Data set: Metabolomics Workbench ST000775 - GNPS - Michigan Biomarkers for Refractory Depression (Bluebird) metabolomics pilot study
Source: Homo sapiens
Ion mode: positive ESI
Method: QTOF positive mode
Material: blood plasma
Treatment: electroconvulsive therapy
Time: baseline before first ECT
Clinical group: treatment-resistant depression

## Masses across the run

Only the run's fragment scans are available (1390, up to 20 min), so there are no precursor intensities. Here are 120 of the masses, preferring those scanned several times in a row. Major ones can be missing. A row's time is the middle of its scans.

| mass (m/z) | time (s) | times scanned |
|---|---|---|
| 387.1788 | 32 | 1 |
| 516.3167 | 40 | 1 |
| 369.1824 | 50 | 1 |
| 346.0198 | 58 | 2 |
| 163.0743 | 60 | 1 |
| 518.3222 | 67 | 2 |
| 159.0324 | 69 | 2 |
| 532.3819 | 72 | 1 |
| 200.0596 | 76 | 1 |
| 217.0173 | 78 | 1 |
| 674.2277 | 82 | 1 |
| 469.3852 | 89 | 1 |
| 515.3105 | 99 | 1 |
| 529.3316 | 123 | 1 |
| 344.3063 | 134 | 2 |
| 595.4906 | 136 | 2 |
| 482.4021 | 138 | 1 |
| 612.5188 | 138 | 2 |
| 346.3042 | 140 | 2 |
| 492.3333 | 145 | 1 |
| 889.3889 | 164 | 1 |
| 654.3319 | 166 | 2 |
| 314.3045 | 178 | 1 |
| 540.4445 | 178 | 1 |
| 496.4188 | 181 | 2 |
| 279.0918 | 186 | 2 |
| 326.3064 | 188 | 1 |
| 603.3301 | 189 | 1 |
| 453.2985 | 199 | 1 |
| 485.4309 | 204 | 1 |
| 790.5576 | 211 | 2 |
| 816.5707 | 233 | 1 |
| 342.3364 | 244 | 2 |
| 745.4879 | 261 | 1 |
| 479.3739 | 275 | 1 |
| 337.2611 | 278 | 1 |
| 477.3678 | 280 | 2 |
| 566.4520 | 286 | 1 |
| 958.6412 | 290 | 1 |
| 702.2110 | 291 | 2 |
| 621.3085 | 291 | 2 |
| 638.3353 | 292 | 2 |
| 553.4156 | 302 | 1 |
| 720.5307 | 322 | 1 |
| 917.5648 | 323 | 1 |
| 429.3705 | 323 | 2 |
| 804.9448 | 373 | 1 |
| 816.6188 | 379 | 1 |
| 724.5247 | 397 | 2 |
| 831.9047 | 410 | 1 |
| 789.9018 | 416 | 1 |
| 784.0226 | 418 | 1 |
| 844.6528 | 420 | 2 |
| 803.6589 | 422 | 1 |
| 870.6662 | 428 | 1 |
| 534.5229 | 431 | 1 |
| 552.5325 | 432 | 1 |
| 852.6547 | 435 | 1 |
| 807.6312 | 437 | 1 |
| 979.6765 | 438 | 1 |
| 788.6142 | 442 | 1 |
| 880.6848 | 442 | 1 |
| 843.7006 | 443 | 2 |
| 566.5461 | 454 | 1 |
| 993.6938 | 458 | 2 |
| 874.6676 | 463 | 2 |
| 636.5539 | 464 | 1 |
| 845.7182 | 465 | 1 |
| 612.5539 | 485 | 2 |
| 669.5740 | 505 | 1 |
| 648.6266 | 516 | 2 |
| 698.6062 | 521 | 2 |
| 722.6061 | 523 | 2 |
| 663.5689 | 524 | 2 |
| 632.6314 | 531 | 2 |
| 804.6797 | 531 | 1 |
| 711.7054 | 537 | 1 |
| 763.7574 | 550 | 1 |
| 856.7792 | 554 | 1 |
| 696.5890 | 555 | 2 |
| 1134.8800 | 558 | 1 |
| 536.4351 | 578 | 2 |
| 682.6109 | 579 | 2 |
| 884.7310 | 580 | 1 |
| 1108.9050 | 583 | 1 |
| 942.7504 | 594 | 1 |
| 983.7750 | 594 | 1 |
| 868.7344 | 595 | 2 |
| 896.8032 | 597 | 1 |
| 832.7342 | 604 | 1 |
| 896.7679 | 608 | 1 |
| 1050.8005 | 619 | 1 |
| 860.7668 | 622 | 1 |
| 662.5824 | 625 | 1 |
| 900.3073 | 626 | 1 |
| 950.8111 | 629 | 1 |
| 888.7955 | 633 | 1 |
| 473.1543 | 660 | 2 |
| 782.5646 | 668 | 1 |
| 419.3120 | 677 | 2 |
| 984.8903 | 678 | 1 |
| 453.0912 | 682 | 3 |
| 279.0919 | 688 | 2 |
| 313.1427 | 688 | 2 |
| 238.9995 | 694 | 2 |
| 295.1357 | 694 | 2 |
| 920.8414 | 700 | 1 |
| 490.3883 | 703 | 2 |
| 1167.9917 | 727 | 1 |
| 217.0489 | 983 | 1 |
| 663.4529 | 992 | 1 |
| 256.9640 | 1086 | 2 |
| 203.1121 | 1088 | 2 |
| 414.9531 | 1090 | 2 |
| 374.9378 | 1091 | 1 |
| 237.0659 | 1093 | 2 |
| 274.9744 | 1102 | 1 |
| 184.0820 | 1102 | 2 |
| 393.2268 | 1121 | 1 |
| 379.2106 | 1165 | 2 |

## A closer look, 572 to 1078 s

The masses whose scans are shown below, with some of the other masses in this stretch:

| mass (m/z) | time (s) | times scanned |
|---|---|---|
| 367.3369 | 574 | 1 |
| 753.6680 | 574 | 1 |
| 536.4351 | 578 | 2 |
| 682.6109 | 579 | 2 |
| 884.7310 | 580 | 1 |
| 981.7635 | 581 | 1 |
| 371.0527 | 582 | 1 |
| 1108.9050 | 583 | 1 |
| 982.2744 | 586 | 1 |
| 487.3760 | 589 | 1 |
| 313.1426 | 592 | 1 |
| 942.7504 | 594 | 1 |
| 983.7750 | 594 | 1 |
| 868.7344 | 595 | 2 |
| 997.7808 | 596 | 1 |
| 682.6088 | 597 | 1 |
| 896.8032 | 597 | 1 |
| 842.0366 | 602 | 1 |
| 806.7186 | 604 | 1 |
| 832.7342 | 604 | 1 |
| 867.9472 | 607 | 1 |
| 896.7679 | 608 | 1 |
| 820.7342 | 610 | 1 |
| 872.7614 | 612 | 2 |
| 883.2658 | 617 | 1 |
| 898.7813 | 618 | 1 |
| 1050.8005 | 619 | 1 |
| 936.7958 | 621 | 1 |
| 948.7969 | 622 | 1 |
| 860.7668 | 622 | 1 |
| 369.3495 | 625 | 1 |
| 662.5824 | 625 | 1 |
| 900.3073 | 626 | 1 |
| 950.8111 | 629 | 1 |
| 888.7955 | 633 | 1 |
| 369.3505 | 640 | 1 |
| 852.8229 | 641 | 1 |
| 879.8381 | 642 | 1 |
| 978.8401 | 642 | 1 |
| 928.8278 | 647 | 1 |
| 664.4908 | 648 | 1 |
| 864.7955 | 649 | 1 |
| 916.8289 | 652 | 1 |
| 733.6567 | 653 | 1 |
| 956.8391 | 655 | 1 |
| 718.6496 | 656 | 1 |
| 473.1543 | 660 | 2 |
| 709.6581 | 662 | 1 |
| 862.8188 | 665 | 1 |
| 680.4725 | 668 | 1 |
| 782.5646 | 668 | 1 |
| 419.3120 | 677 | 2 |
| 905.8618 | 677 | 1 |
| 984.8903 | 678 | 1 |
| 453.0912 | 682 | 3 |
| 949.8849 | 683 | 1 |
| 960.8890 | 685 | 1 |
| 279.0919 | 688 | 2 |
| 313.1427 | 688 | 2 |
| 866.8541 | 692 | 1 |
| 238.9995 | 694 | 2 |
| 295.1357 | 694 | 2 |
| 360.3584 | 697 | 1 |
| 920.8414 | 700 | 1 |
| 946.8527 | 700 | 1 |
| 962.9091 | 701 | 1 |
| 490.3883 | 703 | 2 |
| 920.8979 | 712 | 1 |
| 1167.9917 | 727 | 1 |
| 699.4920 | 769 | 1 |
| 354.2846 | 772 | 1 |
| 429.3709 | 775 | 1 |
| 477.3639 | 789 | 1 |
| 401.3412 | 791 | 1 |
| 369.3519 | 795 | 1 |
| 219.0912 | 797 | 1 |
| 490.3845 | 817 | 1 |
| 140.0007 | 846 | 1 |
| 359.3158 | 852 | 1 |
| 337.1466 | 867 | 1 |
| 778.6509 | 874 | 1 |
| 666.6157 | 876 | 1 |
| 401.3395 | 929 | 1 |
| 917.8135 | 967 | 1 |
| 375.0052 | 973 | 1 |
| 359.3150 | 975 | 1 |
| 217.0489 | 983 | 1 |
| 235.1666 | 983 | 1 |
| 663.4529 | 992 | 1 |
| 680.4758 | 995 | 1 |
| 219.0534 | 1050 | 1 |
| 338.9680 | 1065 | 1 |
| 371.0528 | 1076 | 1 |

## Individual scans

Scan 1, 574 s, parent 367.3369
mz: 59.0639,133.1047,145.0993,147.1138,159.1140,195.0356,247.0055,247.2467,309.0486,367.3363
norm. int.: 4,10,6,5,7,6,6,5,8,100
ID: Unassigned.

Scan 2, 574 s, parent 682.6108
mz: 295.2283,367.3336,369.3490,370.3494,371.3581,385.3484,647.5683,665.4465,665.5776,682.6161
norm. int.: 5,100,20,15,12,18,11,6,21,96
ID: Composition C45H80NO3+; not identified further. This scan alone may not settle the call.

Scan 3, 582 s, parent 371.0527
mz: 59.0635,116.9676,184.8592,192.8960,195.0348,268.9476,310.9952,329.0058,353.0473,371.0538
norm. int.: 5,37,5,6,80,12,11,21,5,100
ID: Likely metal adduct ion.

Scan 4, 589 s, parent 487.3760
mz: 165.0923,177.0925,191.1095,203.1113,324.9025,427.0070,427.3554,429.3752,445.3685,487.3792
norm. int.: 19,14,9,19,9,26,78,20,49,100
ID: Ion formula probably C31H51O4+.
Assigned peaks:
165.0923 C10H13O2+
177.0925 C11H13O2+
427.3554 C29H47O2+ (loss of C2H4O2)
429.3752 C29H49O2+ (loss of C2H2O2)
445.3685 C29H49O3+ (loss of C2H2O)
487.3792 C31H51O4+ precursor

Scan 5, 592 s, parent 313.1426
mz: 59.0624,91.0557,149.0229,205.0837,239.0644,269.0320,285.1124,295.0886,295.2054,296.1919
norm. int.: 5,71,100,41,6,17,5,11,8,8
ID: Composition C19H21O4+; not identified further. This scan alone may not settle the call.

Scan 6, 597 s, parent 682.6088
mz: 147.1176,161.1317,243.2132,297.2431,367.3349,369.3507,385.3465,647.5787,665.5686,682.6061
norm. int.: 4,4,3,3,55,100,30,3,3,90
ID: Ranked ion formulas (unconfirmed): C45H80NO3+, score 0.77. If C45H80NO3+: fragment formulas: 385.3465 C27H45O+, 369.3507 C27H45+, 367.3349 C27H43+, 161.1317 C12H17+.

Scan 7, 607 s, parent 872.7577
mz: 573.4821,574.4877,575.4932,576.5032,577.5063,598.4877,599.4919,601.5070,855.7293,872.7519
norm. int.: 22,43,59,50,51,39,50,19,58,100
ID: Composition C55H100NO6+; not identified further. The selected precursor is its M+2 isotope peak.

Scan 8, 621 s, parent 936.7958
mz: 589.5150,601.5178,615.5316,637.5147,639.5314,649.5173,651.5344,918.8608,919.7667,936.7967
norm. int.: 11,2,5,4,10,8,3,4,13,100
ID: Composition C60H106NO6+; not identified further.

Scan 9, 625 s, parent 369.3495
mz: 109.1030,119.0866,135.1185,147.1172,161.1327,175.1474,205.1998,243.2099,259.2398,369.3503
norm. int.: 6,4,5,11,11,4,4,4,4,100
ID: Composition C27H45+; not identified further.

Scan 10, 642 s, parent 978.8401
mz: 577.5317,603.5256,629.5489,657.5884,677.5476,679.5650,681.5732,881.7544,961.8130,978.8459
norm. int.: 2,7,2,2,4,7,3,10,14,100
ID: Ion formula probably C63H112NO6+.
Assigned peaks:
577.5317 C41H69O+
603.5256 C38H69NO4+•
629.5489 C41H73O4+
677.5476 C45H73O4+
679.5650 C45H75O4+
681.5732 C44H75NO4+•
978.8459 C63H112NO6+ precursor

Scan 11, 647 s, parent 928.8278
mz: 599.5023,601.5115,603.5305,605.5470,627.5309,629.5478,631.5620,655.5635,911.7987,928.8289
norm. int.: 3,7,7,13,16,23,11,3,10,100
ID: Composition C59H110NO6+; not identified further.

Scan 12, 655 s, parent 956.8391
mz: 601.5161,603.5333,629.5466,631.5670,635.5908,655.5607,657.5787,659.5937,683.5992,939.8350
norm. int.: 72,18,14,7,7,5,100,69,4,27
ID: Ion formula probably C61H112NO6+. The selected precursor is its M+2 isotope peak.

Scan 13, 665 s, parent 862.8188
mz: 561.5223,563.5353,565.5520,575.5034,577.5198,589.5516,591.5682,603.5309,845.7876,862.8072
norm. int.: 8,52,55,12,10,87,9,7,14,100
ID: Ion formula probably C55H108NO5+. This ion alone may not settle the call.

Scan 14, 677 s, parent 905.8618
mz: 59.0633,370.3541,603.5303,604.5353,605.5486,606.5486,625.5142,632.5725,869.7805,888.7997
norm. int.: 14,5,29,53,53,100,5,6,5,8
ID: Ion formula probably C57H113N2O5+. This ion alone may not settle the call.
Assigned peaks:
605.5486 C39H73O4+
606.5486 C38H72NO4+

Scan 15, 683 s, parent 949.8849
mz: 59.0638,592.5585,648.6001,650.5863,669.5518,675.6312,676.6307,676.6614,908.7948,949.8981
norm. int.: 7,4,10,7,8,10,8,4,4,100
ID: Composition C59H117N2O6+; not identified further. This ion alone may not settle the call.

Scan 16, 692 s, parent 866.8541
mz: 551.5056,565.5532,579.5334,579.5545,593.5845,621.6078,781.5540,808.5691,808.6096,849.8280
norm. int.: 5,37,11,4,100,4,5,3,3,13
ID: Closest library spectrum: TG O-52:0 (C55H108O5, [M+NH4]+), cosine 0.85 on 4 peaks; too weak to name it.

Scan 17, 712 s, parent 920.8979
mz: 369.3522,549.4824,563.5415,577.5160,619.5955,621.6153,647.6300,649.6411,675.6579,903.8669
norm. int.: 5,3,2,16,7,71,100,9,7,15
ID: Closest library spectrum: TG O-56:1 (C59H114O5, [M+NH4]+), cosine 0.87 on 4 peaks; too weak to name it.

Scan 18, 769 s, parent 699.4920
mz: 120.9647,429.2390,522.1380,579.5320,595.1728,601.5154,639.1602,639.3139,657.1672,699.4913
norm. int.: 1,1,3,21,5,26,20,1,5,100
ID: Likely formula C37H73O8P ([M+Na]+, ion C37H73NaO8P+).
Assigned peaks:
429.2390 C20H39NaO6P+
579.5320 C35H72NaO4+
601.5154 C37H70NaO4+ (loss of H3PO4)
699.4913 C37H73NaO8P+ precursor

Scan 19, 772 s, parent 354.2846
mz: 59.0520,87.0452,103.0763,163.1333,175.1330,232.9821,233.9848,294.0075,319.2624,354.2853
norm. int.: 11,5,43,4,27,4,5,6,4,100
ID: Likely formula C17H36O6 ([M+NH4]+, ion C17H40NO6+). Class: Organooxygen compounds.
Ranked candidates for C17H36O6 [M+NH4]+:
CCCCOCCOCCOCOCCOCCOCCCC (0.36)
not listed (0.64)
Assigned peaks:
87.0452 C4H7O2+
103.0763 C5H11O2+
163.1333 C8H19O3+
175.1330 C9H19O3+
354.2853 C17H40NO6+ precursor

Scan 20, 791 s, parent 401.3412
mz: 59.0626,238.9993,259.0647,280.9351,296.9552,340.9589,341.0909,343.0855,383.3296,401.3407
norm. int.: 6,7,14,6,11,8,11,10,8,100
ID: Ion formula probably C27H45O2+.

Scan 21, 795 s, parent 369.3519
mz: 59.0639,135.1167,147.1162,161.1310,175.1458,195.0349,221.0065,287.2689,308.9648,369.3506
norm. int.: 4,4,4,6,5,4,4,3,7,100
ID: Ion formula probably C27H45+. The call may need more than this one scan.

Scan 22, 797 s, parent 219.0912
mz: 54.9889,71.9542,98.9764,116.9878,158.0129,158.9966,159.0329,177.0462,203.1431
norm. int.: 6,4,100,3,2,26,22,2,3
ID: Likely metal adduct ion.

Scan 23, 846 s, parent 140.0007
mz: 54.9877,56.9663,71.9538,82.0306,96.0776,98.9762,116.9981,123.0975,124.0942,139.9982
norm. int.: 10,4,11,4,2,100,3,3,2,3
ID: Likely inorganic or metal-containing ion.

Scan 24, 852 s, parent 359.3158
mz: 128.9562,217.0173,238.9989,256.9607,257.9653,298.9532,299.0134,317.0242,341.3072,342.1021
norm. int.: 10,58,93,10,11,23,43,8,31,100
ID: Composition C21H43O4+; not identified further.

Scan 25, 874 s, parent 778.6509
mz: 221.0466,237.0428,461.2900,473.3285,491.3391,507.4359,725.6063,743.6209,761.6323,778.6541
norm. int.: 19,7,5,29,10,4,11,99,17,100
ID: Precursor loses NH3 to 761.6323, H2O + NH3 to 743.6209.

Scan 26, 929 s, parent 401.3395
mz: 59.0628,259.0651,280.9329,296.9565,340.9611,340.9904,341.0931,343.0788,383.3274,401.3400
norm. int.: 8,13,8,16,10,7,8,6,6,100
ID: Ion formula probably C27H45O2+.

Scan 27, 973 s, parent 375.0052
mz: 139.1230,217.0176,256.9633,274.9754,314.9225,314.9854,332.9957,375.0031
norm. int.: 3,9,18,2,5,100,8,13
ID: Likely inorganic or metal-containing ion.

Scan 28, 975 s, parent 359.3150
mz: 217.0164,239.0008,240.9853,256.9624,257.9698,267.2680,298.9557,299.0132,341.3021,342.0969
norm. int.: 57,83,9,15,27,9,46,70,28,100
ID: Composition C21H43O4+; not identified further.

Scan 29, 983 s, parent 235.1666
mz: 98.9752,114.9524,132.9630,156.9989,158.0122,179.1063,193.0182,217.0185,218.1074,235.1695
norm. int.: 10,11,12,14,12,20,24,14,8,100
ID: Likely formula C15H22O2 ([M+H]+, ion C15H23O2+).

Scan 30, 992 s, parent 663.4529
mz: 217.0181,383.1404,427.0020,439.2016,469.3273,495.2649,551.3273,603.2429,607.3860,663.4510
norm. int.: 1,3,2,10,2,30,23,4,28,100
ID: C42H63O4P, seen as [M+H]+. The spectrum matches Tris(2,4-di-tert-butylphenyl)phosphate, CC(C)(C)c1ccc(OP(=O)(Oc2ccc(C(C)(C)C)cc2C(C)(C)C)Oc2ccc(C(C)(C)C)cc2C(C)(C)C)c(C(C)(C)C)c1 (MSI level 2).
Assigned peaks:
383.1404 C22H24O4P+
439.2016 C26H32O4P+
495.2649 C30H40O4P+
551.3273 C34H48O4P+
663.4510 C42H64O4P+ precursor

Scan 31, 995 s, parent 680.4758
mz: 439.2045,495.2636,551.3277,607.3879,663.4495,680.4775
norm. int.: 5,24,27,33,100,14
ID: Elutes with scan 30, and together they fit one molecule, C42H63O4P, as [M+H]+ there and [M+NH4]+ here. Going by this scan only: Ranked ion formulas (unconfirmed): C44H62N3O3+, score 0.24.

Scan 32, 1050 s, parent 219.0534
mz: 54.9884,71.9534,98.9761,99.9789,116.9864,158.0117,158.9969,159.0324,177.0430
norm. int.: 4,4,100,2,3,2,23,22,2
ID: Likely metal adduct ion.

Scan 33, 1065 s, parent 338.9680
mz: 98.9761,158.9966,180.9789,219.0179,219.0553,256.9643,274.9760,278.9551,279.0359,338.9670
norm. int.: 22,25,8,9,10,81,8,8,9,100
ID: Likely inorganic or metal-containing ion.

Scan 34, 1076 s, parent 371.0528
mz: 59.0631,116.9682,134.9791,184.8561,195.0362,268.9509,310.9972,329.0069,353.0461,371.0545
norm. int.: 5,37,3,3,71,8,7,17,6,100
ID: Likely metal adduct ion.

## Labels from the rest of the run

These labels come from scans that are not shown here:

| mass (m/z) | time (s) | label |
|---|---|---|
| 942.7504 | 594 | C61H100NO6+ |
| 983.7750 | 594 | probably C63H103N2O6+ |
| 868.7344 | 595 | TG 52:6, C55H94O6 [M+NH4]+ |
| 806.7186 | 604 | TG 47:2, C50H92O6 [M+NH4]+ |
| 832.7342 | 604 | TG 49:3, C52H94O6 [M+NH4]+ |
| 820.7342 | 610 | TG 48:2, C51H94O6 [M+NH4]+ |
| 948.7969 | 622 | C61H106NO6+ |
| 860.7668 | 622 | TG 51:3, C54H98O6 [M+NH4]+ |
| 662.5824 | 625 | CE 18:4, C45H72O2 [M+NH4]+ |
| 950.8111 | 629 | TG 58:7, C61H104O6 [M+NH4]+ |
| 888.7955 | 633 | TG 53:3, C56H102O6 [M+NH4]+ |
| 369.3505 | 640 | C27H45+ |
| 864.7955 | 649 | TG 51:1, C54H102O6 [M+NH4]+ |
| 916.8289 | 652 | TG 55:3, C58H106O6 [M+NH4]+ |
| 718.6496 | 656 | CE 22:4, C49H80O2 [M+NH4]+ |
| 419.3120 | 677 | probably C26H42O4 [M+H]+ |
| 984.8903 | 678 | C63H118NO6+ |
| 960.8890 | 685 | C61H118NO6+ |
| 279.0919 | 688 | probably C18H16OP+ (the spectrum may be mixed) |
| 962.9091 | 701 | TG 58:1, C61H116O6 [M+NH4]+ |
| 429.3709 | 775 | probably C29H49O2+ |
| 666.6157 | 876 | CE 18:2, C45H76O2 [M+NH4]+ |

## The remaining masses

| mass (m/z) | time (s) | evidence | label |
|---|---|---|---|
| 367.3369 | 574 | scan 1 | unlabelled |
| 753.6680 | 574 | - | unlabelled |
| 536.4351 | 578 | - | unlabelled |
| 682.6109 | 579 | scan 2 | probably C45H80NO3+ |
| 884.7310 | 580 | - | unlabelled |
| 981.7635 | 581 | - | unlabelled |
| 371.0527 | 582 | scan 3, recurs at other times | probably a metal adduct ion (perhaps background, or a peak's tail) |
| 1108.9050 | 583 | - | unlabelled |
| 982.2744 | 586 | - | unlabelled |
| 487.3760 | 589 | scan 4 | tentatively C31H51O4+ |
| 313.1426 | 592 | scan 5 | probably C19H21O4+ |
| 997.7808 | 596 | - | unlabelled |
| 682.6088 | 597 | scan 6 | unlabelled |
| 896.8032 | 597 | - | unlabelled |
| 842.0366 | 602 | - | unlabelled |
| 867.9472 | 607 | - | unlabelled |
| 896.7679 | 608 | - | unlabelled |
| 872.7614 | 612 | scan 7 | perhaps an isotope peak of C55H100NO6+ |
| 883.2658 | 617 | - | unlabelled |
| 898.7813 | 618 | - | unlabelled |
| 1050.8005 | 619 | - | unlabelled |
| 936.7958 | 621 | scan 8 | probably C60H106NO6+ |
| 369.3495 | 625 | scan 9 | probably C27H45+ |
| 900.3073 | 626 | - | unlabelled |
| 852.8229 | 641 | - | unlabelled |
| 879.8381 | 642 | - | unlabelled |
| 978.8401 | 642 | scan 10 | tentatively C63H112NO6+ |
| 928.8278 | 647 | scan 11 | probably C59H110NO6+ |
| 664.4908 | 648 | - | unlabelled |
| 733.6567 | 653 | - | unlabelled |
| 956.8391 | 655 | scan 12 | perhaps an isotope peak of C61H112NO6+ |
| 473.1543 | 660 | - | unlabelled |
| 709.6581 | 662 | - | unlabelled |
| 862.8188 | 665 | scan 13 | tentatively C55H108NO5+ |
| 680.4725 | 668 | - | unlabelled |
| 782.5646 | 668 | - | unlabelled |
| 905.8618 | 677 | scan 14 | tentatively C57H113N2O5+ |
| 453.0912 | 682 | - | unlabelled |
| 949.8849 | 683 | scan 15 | probably C59H117N2O6+ |
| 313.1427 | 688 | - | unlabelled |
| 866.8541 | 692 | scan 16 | unlabelled |
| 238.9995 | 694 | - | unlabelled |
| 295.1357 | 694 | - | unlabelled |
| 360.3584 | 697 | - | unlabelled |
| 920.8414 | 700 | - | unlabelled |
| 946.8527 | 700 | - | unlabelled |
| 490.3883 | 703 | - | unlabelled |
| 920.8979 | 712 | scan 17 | unlabelled |
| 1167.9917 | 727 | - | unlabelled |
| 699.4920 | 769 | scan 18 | probably C37H73O8P [M+Na]+ |
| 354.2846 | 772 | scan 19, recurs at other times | probably C17H36O6 [M+NH4]+ (perhaps background, or a peak's tail) |
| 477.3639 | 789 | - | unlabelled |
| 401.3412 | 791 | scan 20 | tentatively C27H45O2+ |
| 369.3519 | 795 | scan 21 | tentatively C27H45+ |
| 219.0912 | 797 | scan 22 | probably a metal adduct ion |
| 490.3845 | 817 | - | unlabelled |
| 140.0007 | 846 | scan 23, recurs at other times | probably an inorganic or metal-containing ion (perhaps background, or a peak's tail) |
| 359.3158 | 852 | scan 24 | probably C21H43O4+ |
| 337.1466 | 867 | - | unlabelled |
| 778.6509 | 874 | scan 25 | unlabelled |
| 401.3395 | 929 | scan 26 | tentatively C27H45O2+ |
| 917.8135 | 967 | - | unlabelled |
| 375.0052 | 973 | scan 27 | probably an inorganic or metal-containing ion |
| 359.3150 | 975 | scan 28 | probably C21H43O4+ |
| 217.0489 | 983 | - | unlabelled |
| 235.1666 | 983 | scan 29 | probably C15H22O2 [M+H]+ |
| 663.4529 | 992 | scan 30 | putatively Tris(2,4-di-tert-butylphenyl)phosphate, C42H63O4P [M+H]+, usually a lab contaminant |
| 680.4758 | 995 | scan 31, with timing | probably [M+NH4]+ of the molecule that gives 663.4529 (putatively Tris(2,4-di-tert-butylphenyl)phosphate), usually a lab contaminant |
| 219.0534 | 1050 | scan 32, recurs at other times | probably a metal adduct ion (perhaps background, or a peak's tail) |
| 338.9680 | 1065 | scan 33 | probably an inorganic or metal-containing ion |
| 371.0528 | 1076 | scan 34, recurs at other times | probably a metal adduct ion (perhaps background, or a peak's tail) |

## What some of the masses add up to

- At 992 s, 2 masses probably come from one molecule, putatively Tris(2,4-di-tert-butylphenyl)phosphate (C42H63O4P), usually a lab contaminant: 663.4529 [M+H]+ and 680.4758 [M+NH4]+.